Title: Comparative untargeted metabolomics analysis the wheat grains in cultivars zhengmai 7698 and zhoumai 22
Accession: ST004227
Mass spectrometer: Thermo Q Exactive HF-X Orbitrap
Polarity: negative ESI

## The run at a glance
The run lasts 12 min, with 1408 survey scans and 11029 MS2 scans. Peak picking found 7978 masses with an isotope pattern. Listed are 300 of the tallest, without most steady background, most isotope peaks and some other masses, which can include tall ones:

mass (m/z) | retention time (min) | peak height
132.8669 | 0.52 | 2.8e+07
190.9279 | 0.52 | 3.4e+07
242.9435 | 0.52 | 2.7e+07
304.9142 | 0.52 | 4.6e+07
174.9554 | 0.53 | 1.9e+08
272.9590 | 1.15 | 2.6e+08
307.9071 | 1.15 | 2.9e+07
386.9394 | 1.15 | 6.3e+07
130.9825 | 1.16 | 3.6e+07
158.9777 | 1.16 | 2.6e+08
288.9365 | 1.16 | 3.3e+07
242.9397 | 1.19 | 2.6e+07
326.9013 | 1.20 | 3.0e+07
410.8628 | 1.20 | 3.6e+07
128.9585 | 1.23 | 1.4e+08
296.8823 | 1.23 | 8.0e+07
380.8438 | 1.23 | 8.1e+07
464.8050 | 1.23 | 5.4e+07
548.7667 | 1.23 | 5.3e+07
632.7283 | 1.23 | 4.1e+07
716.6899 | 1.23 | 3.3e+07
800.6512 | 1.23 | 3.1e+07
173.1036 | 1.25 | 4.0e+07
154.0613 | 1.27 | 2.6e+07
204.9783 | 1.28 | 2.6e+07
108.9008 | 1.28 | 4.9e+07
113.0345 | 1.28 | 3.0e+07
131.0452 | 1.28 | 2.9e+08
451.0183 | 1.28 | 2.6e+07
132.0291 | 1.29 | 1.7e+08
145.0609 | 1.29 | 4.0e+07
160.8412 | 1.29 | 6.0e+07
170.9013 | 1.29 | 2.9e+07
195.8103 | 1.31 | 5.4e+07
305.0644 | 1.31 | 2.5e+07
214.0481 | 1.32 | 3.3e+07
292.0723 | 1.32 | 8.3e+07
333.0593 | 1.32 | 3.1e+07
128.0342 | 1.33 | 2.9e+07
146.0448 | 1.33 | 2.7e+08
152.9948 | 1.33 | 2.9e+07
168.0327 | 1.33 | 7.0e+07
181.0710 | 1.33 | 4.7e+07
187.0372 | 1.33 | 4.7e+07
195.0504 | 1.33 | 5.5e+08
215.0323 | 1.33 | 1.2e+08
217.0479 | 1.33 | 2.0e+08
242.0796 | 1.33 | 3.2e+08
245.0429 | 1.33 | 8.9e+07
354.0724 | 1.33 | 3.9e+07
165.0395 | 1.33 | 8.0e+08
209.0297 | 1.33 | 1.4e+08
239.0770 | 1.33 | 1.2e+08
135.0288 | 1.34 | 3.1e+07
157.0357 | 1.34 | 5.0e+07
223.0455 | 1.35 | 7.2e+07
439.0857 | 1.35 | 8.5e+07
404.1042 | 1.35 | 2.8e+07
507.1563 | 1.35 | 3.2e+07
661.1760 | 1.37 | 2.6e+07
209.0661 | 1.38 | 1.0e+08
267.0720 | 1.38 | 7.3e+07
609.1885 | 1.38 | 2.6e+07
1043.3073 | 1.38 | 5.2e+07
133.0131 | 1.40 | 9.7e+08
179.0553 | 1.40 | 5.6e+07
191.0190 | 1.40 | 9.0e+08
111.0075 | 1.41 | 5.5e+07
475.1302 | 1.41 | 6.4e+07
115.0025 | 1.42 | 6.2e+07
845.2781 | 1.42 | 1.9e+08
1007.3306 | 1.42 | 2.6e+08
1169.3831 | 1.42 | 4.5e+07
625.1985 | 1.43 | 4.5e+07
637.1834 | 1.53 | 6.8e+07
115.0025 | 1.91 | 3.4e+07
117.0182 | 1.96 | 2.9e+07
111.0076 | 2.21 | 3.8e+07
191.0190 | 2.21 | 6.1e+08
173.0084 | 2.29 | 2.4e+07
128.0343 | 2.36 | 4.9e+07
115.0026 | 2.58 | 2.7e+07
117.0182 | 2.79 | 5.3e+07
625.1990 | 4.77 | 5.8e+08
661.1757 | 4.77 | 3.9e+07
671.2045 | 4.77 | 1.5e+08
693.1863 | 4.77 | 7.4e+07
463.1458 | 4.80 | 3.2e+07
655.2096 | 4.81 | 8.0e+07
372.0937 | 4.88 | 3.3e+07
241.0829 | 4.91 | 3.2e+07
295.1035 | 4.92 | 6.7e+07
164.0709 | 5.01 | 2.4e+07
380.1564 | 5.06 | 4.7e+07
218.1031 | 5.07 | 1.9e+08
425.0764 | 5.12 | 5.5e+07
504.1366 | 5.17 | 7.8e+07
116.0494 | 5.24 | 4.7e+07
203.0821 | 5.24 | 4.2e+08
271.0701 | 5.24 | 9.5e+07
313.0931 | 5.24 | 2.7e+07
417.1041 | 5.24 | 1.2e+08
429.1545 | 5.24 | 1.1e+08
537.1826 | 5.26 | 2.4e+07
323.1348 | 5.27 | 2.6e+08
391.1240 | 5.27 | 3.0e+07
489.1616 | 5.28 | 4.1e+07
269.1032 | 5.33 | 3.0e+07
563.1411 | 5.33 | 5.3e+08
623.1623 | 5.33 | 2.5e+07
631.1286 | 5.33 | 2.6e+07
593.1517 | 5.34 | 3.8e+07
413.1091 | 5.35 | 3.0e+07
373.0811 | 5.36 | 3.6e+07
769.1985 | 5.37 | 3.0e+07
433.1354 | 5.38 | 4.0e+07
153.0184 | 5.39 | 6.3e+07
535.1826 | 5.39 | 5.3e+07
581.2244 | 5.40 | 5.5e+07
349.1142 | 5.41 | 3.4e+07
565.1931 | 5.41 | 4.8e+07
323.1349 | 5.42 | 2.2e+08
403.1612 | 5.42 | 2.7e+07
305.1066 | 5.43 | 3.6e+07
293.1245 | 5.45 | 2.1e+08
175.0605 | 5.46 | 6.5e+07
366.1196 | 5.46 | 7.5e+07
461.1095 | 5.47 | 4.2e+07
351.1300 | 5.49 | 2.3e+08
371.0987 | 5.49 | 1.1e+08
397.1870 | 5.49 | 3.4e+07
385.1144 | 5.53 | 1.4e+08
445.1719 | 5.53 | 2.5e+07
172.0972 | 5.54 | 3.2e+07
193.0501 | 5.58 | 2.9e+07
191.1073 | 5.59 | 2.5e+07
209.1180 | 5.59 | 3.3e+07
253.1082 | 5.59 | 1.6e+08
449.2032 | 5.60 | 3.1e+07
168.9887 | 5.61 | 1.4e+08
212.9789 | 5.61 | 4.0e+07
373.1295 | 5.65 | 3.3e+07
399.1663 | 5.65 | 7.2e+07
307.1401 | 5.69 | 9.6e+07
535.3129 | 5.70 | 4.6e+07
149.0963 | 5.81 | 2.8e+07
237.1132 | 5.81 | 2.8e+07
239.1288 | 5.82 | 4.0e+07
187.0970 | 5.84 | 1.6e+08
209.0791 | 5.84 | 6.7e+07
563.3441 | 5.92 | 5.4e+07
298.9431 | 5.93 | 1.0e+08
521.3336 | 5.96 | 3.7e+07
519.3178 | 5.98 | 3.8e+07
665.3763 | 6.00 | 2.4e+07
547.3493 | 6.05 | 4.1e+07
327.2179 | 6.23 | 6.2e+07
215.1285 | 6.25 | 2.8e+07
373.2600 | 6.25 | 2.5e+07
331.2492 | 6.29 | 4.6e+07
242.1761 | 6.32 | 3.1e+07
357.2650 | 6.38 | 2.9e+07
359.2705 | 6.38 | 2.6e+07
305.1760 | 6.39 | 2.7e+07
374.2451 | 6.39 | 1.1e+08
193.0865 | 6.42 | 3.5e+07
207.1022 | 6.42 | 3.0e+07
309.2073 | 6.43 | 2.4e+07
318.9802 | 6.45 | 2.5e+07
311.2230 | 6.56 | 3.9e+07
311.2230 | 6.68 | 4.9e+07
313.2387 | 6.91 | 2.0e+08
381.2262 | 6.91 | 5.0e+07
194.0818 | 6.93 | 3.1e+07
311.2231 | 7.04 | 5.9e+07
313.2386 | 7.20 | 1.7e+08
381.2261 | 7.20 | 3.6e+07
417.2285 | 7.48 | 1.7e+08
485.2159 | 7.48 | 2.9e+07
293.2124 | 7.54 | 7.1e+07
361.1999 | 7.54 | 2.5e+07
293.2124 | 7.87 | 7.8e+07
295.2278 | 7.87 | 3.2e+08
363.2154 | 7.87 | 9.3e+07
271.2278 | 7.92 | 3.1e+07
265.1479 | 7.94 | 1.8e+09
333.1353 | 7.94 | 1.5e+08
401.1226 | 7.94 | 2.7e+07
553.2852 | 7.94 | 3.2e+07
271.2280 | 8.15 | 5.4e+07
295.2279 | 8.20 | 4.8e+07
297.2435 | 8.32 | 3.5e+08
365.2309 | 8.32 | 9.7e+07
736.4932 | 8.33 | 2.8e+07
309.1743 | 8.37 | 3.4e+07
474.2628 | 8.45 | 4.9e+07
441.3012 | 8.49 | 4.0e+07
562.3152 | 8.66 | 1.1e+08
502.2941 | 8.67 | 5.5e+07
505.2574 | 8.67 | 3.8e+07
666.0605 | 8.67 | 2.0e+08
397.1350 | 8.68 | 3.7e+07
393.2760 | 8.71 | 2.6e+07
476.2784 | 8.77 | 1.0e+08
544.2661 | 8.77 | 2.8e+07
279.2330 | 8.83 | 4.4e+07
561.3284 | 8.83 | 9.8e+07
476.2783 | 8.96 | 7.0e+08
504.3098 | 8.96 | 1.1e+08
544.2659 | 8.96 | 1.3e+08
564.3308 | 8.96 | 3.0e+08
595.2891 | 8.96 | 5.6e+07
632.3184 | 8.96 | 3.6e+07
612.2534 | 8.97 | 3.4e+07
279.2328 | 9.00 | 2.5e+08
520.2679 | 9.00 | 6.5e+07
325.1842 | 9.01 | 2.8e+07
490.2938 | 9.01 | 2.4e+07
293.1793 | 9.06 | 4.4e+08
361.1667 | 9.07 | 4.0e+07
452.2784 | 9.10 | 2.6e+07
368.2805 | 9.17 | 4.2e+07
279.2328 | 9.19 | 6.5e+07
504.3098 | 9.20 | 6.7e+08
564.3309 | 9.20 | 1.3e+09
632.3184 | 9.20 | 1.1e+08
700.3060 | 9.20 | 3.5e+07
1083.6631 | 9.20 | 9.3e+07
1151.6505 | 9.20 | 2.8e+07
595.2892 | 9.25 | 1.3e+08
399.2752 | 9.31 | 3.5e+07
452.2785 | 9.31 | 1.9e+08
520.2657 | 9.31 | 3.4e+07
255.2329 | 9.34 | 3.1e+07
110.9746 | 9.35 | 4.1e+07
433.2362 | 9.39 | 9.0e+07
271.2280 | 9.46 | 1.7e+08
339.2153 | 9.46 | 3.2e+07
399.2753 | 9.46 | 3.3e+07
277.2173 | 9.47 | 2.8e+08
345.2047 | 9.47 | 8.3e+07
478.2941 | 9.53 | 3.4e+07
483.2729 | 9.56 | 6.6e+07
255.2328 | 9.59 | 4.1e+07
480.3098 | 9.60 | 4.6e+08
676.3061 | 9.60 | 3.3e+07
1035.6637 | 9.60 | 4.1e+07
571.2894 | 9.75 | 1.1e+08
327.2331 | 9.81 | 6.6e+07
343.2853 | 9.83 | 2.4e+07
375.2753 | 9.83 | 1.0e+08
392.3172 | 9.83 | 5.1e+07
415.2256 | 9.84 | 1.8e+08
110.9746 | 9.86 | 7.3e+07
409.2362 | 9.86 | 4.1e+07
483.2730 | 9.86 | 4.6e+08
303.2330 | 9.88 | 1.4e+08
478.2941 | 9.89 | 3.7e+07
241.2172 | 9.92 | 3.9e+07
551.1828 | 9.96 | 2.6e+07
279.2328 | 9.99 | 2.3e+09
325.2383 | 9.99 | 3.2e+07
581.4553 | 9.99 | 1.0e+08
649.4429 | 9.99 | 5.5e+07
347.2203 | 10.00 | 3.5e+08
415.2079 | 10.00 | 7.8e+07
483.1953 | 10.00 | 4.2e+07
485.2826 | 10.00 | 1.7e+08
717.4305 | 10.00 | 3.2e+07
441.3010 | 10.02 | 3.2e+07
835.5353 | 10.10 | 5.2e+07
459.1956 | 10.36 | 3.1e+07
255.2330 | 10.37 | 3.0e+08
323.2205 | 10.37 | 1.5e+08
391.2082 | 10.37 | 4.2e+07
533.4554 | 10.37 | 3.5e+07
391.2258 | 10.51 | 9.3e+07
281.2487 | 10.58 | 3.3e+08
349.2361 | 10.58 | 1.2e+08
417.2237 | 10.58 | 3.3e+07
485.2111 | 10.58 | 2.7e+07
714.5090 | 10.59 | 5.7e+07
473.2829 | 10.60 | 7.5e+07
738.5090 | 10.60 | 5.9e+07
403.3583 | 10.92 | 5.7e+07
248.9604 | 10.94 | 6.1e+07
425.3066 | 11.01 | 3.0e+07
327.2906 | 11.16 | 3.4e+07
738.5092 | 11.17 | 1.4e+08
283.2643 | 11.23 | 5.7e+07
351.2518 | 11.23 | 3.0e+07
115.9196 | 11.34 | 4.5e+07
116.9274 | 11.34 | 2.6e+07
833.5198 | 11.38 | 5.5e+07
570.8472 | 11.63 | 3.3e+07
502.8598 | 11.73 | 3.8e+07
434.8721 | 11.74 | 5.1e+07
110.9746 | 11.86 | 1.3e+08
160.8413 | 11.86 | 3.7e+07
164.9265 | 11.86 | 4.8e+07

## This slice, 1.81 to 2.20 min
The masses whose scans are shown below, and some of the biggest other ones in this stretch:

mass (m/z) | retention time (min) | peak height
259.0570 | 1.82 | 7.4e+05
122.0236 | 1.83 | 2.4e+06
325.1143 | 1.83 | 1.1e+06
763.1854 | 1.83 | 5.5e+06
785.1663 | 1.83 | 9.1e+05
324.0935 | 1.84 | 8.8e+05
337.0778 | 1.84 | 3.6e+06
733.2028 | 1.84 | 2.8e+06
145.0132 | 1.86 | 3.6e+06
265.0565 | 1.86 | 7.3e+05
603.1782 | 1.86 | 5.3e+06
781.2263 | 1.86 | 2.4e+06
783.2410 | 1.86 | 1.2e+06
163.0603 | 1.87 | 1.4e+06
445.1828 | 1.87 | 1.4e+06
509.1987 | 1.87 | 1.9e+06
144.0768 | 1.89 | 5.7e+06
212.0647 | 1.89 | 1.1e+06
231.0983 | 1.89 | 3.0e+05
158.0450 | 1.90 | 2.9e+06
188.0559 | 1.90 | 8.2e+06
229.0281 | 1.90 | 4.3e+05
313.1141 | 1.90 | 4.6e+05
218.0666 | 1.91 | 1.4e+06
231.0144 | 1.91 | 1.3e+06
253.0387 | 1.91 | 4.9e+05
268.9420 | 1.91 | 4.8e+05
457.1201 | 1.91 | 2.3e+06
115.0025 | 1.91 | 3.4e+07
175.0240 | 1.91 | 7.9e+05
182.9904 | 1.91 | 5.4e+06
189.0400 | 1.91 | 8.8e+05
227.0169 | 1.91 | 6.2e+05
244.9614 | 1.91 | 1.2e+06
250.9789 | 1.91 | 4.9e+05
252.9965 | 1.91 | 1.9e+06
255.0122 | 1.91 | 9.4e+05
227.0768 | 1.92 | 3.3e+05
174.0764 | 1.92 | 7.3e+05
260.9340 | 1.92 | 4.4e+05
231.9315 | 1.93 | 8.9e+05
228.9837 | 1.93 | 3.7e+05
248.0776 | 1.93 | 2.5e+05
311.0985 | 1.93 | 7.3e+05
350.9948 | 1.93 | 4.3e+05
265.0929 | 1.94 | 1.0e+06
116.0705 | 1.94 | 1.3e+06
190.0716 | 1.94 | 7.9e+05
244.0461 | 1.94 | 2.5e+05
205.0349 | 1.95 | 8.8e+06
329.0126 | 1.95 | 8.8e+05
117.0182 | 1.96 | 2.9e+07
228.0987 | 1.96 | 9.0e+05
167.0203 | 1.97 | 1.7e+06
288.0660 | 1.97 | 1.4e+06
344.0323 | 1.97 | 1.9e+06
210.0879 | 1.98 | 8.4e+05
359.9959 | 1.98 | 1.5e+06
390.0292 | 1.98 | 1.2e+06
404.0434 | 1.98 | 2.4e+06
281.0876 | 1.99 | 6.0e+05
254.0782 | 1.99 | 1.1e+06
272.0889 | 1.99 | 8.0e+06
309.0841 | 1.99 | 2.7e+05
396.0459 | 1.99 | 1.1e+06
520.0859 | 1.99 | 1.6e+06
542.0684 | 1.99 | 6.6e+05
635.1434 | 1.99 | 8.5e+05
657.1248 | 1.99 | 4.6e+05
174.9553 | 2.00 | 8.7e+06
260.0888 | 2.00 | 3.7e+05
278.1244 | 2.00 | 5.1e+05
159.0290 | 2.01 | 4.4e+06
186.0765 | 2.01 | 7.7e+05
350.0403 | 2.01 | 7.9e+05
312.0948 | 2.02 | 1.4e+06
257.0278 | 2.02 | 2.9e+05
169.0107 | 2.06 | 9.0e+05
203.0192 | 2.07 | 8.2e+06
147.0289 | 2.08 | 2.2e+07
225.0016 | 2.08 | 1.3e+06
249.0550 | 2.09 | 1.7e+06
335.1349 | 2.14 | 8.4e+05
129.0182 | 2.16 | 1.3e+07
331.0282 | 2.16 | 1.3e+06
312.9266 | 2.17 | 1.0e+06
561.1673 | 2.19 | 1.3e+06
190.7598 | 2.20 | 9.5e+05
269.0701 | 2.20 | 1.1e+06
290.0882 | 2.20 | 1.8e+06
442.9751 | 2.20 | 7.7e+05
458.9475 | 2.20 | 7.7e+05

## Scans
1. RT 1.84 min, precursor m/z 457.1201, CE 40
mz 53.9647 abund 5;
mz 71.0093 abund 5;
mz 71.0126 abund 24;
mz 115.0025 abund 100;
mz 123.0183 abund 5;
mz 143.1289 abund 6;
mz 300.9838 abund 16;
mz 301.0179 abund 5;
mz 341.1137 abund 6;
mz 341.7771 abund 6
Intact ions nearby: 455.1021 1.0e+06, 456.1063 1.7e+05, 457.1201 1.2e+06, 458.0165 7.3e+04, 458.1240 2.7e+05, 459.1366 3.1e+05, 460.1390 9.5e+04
The ion is C16H25O15-. This scan alone may not settle the call.
Peak assignments:
- 71.0126: C3H3O2-
- 115.0025: C4H3O4-

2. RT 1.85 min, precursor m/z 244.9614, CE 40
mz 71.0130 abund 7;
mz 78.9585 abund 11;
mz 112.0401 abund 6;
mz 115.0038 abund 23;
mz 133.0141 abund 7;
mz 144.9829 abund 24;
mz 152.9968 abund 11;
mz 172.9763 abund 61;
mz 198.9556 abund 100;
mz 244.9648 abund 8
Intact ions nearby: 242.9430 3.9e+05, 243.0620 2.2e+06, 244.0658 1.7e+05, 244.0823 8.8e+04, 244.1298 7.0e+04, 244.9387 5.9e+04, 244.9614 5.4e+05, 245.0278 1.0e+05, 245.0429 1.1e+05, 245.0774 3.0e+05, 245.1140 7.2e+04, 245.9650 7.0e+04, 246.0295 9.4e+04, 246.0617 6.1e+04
Likely inorganic or metal-containing ion. The spectrum may be mixed.

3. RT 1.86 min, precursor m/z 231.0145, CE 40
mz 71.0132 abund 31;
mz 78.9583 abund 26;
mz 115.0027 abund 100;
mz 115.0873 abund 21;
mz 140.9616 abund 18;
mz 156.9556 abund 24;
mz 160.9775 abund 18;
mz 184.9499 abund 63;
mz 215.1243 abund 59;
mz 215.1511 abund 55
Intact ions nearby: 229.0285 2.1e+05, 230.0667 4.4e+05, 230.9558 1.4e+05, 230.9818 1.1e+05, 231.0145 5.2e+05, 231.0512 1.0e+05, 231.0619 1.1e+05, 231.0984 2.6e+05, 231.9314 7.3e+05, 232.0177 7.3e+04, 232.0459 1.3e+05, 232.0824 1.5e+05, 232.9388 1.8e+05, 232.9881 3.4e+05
Possibly a dimer of the ion at 115.0027. The spectrum may be mixed.

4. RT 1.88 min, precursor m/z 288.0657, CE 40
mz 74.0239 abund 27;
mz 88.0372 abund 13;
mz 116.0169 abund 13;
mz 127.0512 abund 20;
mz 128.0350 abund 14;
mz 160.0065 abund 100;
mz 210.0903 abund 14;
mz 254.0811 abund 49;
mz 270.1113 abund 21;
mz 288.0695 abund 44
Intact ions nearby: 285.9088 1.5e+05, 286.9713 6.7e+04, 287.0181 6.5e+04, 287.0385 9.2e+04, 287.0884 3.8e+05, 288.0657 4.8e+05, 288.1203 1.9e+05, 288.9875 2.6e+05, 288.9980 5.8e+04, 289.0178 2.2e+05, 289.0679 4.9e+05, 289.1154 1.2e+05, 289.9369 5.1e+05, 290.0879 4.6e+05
No confident match or formula.

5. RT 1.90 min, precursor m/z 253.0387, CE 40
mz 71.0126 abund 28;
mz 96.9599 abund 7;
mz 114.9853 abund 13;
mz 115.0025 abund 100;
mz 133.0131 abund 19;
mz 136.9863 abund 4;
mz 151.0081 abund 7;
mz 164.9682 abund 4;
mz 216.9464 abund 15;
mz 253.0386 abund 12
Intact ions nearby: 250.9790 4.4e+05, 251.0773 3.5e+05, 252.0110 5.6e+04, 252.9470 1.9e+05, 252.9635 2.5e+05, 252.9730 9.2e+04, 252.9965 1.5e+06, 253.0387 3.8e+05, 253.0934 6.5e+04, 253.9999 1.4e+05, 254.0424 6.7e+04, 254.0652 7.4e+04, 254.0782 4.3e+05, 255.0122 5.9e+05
Tentative formulas, best first: C8H13O7S-, score 0.84. If right, neutral C8H14O7S, [M-H]-. Under C8H13O7S-: peaks explained: 133.0131 C4H5O5-, 115.0025 C4H3O4-, 114.9853 C4H3O2S-, 96.9599 HO4S-, 71.0126 C3H3O2-. The spectrum may be mixed.

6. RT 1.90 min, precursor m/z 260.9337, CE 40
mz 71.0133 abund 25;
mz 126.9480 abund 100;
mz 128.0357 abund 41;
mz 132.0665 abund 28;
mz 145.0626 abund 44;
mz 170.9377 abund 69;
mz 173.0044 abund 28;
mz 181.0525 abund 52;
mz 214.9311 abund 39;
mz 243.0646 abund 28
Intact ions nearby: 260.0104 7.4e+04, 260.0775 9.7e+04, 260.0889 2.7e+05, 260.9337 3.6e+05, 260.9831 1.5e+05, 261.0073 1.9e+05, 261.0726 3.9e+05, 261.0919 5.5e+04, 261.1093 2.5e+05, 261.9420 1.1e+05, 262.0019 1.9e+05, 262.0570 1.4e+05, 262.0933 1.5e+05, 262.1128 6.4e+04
Not annotated. The spectrum may be mixed.

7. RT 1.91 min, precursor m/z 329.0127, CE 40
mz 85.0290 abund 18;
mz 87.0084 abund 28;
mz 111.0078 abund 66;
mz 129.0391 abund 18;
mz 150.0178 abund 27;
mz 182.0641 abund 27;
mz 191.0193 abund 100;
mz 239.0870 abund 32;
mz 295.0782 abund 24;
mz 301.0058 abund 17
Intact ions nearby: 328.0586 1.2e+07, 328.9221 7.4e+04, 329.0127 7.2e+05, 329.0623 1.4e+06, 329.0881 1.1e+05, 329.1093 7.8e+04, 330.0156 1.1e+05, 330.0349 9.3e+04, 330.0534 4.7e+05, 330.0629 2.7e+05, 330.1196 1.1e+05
No annotation. The spectrum may be mixed.

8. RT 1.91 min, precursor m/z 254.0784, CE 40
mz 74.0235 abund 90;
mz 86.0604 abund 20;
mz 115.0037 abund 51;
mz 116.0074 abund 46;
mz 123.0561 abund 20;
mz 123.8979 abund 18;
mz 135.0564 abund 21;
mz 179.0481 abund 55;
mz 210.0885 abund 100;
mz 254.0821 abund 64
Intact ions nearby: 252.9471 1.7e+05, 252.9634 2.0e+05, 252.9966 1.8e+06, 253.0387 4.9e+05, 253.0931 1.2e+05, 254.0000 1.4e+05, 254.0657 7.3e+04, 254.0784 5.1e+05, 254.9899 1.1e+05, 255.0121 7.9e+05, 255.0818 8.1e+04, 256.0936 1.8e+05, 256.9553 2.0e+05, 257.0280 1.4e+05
Not annotated.

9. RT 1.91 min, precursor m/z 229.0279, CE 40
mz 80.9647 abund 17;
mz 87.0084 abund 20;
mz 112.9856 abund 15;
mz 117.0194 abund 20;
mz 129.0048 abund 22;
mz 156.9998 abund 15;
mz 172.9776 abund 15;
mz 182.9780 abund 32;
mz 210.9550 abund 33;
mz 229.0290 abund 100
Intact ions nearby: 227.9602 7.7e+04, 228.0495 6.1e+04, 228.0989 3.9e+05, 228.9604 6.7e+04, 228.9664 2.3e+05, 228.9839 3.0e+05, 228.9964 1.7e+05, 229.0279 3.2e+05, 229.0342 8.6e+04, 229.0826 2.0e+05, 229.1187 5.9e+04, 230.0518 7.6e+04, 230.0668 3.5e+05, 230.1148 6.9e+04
Probably not a sample metabolite as such: magnesium adduct ion, MgC12H10OCl-. The spectrum may be mixed.

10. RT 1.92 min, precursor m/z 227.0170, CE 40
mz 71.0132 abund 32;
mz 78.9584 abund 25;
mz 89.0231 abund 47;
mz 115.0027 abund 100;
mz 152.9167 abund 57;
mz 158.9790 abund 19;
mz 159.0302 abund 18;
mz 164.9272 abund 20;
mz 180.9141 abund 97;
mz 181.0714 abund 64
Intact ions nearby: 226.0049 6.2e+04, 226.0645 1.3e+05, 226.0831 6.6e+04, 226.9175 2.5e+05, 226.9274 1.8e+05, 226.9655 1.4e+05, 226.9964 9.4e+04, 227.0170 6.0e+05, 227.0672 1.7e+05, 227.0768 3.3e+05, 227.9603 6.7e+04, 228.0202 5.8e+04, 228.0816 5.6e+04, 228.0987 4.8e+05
Best ion formula, uncertain: C7H8NaO7-. This ion alone may not settle the call. Some main peaks are unassigned, so the spectrum may be mixed. The spectrum may be mixed.

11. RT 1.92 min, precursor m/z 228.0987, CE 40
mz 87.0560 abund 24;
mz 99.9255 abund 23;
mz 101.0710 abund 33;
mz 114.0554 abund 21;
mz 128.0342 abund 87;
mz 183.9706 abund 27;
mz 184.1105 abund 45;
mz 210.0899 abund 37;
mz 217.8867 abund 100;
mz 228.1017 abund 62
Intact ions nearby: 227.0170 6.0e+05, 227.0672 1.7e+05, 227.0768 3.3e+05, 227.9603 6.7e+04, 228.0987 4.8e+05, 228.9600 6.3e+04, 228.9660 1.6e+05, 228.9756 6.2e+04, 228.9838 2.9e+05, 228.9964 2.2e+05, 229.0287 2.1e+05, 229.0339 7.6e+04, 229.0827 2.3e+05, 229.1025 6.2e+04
No annotation.

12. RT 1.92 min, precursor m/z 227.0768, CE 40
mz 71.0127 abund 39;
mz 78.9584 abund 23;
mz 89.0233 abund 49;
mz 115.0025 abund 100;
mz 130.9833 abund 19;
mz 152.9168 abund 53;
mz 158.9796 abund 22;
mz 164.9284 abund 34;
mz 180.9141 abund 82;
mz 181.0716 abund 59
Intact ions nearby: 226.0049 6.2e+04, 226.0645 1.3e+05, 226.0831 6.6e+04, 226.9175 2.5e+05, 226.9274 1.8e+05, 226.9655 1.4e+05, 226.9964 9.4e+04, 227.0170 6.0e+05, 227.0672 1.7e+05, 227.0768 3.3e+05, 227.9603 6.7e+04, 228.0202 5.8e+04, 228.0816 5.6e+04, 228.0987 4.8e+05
The ion is C7H15O8-. The spectrum may be mixed.

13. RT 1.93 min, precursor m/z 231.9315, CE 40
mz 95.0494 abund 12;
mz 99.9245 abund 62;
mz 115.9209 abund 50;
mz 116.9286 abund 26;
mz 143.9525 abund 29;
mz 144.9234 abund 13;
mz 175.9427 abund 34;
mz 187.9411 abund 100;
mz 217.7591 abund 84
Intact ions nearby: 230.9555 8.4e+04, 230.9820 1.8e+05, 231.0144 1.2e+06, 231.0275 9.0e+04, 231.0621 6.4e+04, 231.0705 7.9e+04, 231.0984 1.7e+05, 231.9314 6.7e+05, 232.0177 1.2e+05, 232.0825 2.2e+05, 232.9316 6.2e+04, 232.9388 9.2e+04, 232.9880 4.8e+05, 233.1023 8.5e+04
Likely inorganic or metal-containing ion.

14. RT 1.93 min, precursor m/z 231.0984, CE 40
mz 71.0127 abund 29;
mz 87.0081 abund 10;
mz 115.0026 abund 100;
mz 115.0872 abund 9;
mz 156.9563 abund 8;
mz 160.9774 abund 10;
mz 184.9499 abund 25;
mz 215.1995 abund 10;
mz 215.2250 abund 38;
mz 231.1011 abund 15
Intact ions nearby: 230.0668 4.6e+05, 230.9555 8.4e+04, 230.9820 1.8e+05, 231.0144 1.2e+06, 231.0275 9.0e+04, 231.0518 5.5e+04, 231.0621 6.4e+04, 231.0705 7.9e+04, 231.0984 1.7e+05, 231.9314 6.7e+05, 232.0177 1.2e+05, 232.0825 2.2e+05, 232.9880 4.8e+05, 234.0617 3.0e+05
Unknown. The spectrum may be mixed.

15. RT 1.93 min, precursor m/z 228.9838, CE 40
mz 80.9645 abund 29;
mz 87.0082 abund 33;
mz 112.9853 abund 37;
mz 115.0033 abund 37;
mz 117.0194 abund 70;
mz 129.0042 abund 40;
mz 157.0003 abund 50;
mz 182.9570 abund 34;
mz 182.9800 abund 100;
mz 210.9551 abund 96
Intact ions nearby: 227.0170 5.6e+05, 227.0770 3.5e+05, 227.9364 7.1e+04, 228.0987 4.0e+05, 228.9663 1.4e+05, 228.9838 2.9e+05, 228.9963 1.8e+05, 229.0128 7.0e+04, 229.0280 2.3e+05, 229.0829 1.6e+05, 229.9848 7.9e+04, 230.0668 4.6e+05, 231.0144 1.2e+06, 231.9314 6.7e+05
No confident match or formula. The spectrum may be mixed.

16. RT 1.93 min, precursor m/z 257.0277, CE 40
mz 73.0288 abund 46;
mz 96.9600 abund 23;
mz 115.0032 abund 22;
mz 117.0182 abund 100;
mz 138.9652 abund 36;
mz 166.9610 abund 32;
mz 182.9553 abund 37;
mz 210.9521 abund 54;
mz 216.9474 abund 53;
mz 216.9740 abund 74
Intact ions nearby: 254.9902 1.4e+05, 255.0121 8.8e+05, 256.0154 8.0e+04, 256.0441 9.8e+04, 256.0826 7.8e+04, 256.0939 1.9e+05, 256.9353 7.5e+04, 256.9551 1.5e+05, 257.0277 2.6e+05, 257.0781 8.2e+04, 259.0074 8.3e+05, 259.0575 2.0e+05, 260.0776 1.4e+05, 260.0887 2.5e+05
Likely inorganic or metal-containing ion. The spectrum may be mixed.

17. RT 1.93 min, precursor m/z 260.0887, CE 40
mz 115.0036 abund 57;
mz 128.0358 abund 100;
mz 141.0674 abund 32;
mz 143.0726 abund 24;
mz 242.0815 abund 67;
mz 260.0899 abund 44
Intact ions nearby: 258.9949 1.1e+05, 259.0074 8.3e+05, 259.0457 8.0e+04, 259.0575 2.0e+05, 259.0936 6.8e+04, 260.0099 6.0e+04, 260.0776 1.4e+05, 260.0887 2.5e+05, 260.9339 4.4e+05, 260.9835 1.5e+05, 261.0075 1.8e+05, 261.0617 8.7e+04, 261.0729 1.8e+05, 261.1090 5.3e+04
Ion C9H14N3O6-, likely [M-H]- of C9H15N3O6; structure open.

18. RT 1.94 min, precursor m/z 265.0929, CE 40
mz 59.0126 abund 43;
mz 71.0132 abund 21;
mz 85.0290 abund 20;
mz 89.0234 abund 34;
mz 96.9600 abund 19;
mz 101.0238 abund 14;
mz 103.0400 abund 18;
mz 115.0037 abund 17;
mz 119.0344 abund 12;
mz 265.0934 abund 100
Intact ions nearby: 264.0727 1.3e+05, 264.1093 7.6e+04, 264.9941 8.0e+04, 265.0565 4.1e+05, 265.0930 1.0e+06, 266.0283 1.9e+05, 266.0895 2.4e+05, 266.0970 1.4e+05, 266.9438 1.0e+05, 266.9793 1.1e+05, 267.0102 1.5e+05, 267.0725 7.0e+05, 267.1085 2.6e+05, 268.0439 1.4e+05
Losses from the precursor: C6H10O4 to 119.0344, C6H10O5 to 103.0400, C6H12O6 to 85.0290.

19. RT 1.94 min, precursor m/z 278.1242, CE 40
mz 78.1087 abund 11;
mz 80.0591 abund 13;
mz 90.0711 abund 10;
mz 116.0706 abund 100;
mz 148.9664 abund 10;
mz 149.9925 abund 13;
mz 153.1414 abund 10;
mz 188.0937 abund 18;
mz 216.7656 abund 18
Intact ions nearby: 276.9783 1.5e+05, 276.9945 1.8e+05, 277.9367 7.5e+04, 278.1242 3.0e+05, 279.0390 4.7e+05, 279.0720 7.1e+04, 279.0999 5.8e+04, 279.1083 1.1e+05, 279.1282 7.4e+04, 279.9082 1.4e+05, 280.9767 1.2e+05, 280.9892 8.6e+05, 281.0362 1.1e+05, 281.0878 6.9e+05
Best ion formula, uncertain: C11H20NO7-.
Candidates for C11H21NO7 [M-H]-, with the chance of each:
- CC(C)C(NCC(=O)C(O)C(O)C(O)CO)C(=O)O: 20%
- Fructosyl valine, CC(C)C(NC1(CO)OC(CO)C(O)C1O)C(=O)O: 4%
- N-(1-Deoxy-1-fructosyl)valine, CC(C)C(NCC1(O)OC(CO)C(O)C1O)C(=O)O: 4%
- other: 72%
Peak assignments:
- 116.0706: C5H10NO2-

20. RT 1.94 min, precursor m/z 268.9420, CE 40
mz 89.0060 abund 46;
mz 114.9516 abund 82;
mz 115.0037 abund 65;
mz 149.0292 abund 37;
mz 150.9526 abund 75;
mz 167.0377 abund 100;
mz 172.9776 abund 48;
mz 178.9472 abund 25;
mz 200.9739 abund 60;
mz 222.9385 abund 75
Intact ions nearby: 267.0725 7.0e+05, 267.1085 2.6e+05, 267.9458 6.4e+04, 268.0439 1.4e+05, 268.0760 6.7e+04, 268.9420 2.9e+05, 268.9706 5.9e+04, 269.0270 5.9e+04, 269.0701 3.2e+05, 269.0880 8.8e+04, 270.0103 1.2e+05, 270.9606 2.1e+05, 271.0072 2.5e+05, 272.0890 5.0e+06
Likely inorganic or metal-containing ion. The spectrum may be mixed.

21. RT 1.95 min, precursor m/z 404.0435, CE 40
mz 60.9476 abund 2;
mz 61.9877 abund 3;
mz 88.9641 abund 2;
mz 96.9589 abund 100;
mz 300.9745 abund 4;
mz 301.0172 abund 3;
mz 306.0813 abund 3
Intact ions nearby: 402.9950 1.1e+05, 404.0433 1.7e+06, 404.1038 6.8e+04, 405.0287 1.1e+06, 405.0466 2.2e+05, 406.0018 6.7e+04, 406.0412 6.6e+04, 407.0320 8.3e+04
Likely inorganic or metal-containing ion. This scan alone may not settle the call.

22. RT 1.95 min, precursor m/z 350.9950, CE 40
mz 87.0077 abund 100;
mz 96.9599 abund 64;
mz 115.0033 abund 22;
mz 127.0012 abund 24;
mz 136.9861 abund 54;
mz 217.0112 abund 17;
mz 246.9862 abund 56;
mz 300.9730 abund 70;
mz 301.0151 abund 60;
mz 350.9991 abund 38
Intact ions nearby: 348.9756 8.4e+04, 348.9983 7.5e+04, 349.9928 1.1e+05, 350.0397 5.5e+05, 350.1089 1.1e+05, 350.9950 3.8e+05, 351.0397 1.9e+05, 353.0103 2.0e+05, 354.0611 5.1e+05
No confident match or formula.

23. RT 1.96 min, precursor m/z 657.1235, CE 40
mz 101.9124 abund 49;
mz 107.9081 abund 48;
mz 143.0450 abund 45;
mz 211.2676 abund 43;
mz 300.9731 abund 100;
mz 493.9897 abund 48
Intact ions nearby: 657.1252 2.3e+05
Best ion formula, uncertain: C31H25N6O7S2-.
Candidates for C31H26N6O7S2 [M-H]-, with the chance of each:
- Cc1cc(N=Nc2ccc(NC(=O)c3ccc(N)cc3)cc2C)ccc1N=Nc1ccc2cc(S(=O)(=O)O)cc(S(=O)(=O)O)c2c1: 46%
- other: 54%
Peak assignments:
- 143.0450: C5H7N2O3-

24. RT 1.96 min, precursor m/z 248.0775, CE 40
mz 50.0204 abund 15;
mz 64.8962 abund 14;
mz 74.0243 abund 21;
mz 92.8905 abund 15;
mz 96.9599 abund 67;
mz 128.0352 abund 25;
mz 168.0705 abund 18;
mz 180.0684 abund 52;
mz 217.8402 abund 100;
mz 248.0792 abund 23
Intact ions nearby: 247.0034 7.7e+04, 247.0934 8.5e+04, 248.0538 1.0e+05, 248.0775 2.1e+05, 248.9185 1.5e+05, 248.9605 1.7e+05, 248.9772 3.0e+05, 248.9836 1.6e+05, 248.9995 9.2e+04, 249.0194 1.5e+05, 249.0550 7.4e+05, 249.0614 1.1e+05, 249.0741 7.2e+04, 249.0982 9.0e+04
Best ion formula, uncertain: C9H14NO7-. This ion alone may not settle the call. Some main peaks are unassigned, so the spectrum may be mixed.

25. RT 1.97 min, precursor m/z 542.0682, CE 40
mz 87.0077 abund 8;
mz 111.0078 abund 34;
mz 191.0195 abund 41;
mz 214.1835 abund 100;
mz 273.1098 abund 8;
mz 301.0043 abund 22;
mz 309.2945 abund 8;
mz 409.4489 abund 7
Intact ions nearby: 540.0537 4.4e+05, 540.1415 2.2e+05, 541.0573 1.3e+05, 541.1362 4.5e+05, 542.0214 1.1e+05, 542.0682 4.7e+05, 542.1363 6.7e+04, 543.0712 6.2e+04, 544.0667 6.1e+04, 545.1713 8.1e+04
No annotation.

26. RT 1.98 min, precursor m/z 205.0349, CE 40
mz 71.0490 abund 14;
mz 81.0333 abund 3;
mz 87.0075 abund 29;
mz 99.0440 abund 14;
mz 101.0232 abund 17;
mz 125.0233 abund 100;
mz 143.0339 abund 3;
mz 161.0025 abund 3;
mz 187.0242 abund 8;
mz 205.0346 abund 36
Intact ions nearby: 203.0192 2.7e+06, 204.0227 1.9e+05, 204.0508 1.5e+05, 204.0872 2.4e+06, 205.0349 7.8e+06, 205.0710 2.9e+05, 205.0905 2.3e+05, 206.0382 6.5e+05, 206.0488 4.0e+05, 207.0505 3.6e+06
2-methylcitrate, C7H10O7, [M-H]-, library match (level 2). SMILES CC(C(=O)O)C(O)(CC(=O)O)C(=O)O. Belongs to Organic acids and derivatives > Carboxylic acids and derivatives.
Peak assignments:
- 71.0490: C4H7O-
- 81.0333: C5H5O-
- 87.0075: C3H3O3-
- 99.0440: C5H7O2-
- 101.0232: C4H5O3-
- 125.0233: C6H5O3-
- 143.0339: C6H7O4-
- 187.0242: C7H7O6-
- 205.0346: precursor

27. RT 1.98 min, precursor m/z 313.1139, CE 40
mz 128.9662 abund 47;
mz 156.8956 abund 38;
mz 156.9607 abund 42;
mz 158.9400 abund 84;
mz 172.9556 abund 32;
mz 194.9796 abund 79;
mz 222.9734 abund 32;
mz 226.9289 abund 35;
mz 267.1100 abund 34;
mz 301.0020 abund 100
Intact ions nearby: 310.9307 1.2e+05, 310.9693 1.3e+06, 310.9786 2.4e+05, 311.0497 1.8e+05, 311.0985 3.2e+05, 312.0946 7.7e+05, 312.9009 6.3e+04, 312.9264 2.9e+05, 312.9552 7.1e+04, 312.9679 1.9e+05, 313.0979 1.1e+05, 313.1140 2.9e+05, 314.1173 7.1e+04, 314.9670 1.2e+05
The ion is C11H21O10-. This ion alone may not settle the call. Some main peaks are unassigned, so the spectrum may be mixed. The spectrum may be mixed.

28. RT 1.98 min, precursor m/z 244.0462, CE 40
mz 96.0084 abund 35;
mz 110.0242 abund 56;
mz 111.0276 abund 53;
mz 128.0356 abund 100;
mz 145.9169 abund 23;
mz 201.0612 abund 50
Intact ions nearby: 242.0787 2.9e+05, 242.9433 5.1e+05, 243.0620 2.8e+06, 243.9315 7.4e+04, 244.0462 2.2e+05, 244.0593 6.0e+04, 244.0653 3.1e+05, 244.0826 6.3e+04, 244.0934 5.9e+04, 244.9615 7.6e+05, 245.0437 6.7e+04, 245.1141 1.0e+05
Not annotated. The spectrum may be mixed.

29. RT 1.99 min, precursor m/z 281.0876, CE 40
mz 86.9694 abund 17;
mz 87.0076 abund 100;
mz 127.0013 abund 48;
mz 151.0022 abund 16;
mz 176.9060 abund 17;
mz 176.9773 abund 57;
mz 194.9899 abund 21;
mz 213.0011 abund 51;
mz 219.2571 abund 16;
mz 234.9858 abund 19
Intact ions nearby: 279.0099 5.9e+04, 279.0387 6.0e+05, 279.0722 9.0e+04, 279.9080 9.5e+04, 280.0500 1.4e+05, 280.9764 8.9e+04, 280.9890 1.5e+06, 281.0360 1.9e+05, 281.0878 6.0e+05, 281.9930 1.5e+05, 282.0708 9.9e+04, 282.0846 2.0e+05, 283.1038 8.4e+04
The ion is C10H17O9-. This scan alone may not settle the call. Some main peaks are unassigned, so the spectrum may be mixed. The spectrum may be mixed.

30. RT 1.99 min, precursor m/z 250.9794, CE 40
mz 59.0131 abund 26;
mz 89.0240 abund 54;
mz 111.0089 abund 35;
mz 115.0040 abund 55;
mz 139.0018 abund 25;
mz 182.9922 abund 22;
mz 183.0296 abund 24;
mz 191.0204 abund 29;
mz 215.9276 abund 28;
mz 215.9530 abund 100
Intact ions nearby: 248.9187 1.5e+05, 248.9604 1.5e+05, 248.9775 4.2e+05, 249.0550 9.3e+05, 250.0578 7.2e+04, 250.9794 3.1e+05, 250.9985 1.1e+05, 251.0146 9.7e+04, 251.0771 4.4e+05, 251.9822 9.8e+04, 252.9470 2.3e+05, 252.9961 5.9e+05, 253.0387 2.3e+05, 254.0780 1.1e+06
No confident match or formula. The spectrum may be mixed.

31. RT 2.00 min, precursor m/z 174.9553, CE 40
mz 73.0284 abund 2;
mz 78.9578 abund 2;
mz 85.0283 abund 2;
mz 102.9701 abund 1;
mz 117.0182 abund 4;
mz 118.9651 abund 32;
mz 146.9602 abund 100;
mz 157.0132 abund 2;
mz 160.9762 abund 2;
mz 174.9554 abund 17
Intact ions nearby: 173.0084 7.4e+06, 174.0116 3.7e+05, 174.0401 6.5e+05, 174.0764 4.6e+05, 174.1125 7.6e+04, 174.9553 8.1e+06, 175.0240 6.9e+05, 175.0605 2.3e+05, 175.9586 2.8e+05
Likely inorganic or metal-containing ion.

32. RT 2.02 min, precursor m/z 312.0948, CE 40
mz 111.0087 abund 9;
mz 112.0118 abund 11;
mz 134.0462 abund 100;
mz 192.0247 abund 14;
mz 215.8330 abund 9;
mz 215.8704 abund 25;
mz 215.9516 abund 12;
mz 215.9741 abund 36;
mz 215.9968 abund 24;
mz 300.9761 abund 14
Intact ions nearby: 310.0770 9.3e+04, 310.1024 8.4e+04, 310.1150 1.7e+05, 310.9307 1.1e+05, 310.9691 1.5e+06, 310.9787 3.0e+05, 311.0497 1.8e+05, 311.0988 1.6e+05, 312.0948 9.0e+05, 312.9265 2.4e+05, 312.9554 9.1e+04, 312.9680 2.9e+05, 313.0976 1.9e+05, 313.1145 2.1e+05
Best ion formula, uncertain: C11H14N5O6-.

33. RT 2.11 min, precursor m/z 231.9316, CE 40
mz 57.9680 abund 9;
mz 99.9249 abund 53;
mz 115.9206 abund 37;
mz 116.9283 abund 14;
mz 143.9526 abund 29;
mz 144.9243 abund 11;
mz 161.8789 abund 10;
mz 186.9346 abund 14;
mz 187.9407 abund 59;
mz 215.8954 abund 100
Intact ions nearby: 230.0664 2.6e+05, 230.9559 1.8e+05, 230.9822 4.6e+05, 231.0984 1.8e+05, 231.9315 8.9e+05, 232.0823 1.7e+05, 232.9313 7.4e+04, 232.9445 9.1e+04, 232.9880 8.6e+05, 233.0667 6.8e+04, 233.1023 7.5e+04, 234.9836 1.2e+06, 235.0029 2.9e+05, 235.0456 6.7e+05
Likely inorganic or metal-containing ion.

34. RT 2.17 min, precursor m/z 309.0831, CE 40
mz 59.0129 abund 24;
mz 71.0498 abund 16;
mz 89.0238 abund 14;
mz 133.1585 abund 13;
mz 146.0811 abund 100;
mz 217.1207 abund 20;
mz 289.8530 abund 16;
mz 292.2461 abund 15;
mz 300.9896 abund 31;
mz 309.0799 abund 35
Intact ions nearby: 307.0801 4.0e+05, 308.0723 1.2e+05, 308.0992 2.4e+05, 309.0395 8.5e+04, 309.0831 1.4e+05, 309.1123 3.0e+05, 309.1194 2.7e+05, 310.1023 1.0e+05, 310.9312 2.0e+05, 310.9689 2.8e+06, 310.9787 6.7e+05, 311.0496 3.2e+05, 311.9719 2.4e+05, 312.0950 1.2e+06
Unassigned. The spectrum may be mixed.

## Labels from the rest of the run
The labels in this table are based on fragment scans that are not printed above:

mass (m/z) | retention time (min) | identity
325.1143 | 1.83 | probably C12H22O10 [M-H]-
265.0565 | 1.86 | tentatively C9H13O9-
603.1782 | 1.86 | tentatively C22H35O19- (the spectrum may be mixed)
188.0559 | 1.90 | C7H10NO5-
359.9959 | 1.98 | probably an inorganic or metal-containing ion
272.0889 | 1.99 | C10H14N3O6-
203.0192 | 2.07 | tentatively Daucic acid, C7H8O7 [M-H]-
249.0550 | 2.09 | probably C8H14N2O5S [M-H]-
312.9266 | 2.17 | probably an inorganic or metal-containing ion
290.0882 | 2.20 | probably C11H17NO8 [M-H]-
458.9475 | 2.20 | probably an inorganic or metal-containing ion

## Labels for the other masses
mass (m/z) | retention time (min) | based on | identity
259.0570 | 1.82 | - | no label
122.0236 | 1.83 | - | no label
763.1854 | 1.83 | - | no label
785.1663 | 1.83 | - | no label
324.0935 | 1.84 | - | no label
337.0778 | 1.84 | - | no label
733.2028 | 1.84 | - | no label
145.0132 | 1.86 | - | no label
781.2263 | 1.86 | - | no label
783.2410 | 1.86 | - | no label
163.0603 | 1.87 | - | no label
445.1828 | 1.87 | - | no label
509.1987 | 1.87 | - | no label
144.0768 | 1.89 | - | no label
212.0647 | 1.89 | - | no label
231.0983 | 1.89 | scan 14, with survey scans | probably an isotope peak of 228.0987
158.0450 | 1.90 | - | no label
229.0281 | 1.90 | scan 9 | probably a magnesium adduct ion
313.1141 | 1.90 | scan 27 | probably C11H21O10- (the spectrum may be mixed)
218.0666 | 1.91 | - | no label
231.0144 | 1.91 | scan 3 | no label
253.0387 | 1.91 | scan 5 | no label
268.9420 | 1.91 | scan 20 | probably an inorganic or metal-containing ion
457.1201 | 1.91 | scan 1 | probably C16H25O15-
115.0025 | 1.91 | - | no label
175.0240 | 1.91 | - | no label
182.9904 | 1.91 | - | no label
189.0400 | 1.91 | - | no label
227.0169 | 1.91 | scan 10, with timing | probably [M+Na-2H]- of the molecule that gives 205.0349 (putatively 2-methylcitrate)
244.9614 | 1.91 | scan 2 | probably an inorganic or metal-containing ion
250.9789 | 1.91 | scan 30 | no label
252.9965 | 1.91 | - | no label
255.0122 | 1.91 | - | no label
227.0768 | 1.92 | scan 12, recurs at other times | probably C7H15O8- (the spectrum may be mixed) (perhaps background, or a peak's tail)
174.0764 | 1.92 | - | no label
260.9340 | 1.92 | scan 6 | no label
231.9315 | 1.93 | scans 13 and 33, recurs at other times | probably an inorganic or metal-containing ion (perhaps background, or a peak's tail)
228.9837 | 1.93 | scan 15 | no label
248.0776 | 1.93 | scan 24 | tentatively C9H14NO7- (the spectrum may be mixed)
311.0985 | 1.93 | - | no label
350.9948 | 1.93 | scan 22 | no label
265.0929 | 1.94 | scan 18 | no label
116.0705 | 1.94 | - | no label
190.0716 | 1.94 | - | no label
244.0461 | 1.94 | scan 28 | no label
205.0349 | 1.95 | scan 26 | putatively 2-methylcitrate, C7H10O7 [M-H]-
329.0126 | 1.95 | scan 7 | no label
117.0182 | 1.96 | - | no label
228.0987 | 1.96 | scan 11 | no label
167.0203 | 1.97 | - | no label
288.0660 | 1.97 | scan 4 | no label
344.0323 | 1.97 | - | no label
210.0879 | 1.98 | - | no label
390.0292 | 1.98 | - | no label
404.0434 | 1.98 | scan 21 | probably an inorganic or metal-containing ion
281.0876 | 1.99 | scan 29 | probably C10H17O9- (the spectrum may be mixed)
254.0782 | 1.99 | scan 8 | no label
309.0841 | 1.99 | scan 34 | no label
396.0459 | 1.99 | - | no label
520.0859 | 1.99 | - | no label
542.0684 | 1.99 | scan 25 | no label
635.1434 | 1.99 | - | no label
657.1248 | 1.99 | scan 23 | tentatively C31H25N6O7S2-
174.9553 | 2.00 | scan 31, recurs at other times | probably an inorganic or metal-containing ion (perhaps background, or a peak's tail)
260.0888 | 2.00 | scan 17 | probably C9H15N3O6 [M-H]-
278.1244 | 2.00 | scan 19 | tentatively C11H20NO7-
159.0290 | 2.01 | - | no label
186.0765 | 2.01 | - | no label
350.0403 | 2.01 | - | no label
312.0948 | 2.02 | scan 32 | tentatively C11H14N5O6-
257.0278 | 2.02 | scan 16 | probably an inorganic or metal-containing ion
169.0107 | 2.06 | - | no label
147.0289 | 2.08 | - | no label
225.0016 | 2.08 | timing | probably [M+Na-2H]- of the molecule that gives 203.0192 (tentatively Daucic acid)
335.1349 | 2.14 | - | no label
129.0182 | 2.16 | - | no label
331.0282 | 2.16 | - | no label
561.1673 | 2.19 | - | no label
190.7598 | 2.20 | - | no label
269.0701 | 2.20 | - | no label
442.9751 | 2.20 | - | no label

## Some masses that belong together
- At 1.95 min, 2 masses probably come from one molecule, putatively 2-methylcitrate (C7H10O7): 205.0349 [M-H]- and 227.0169 [M+Na-2H]-.
- At 2.07 min, 2 masses probably come from one molecule, tentatively Daucic acid (C7H8O7): 203.0192 [M-H]- and 225.0016 [M+Na-2H]-.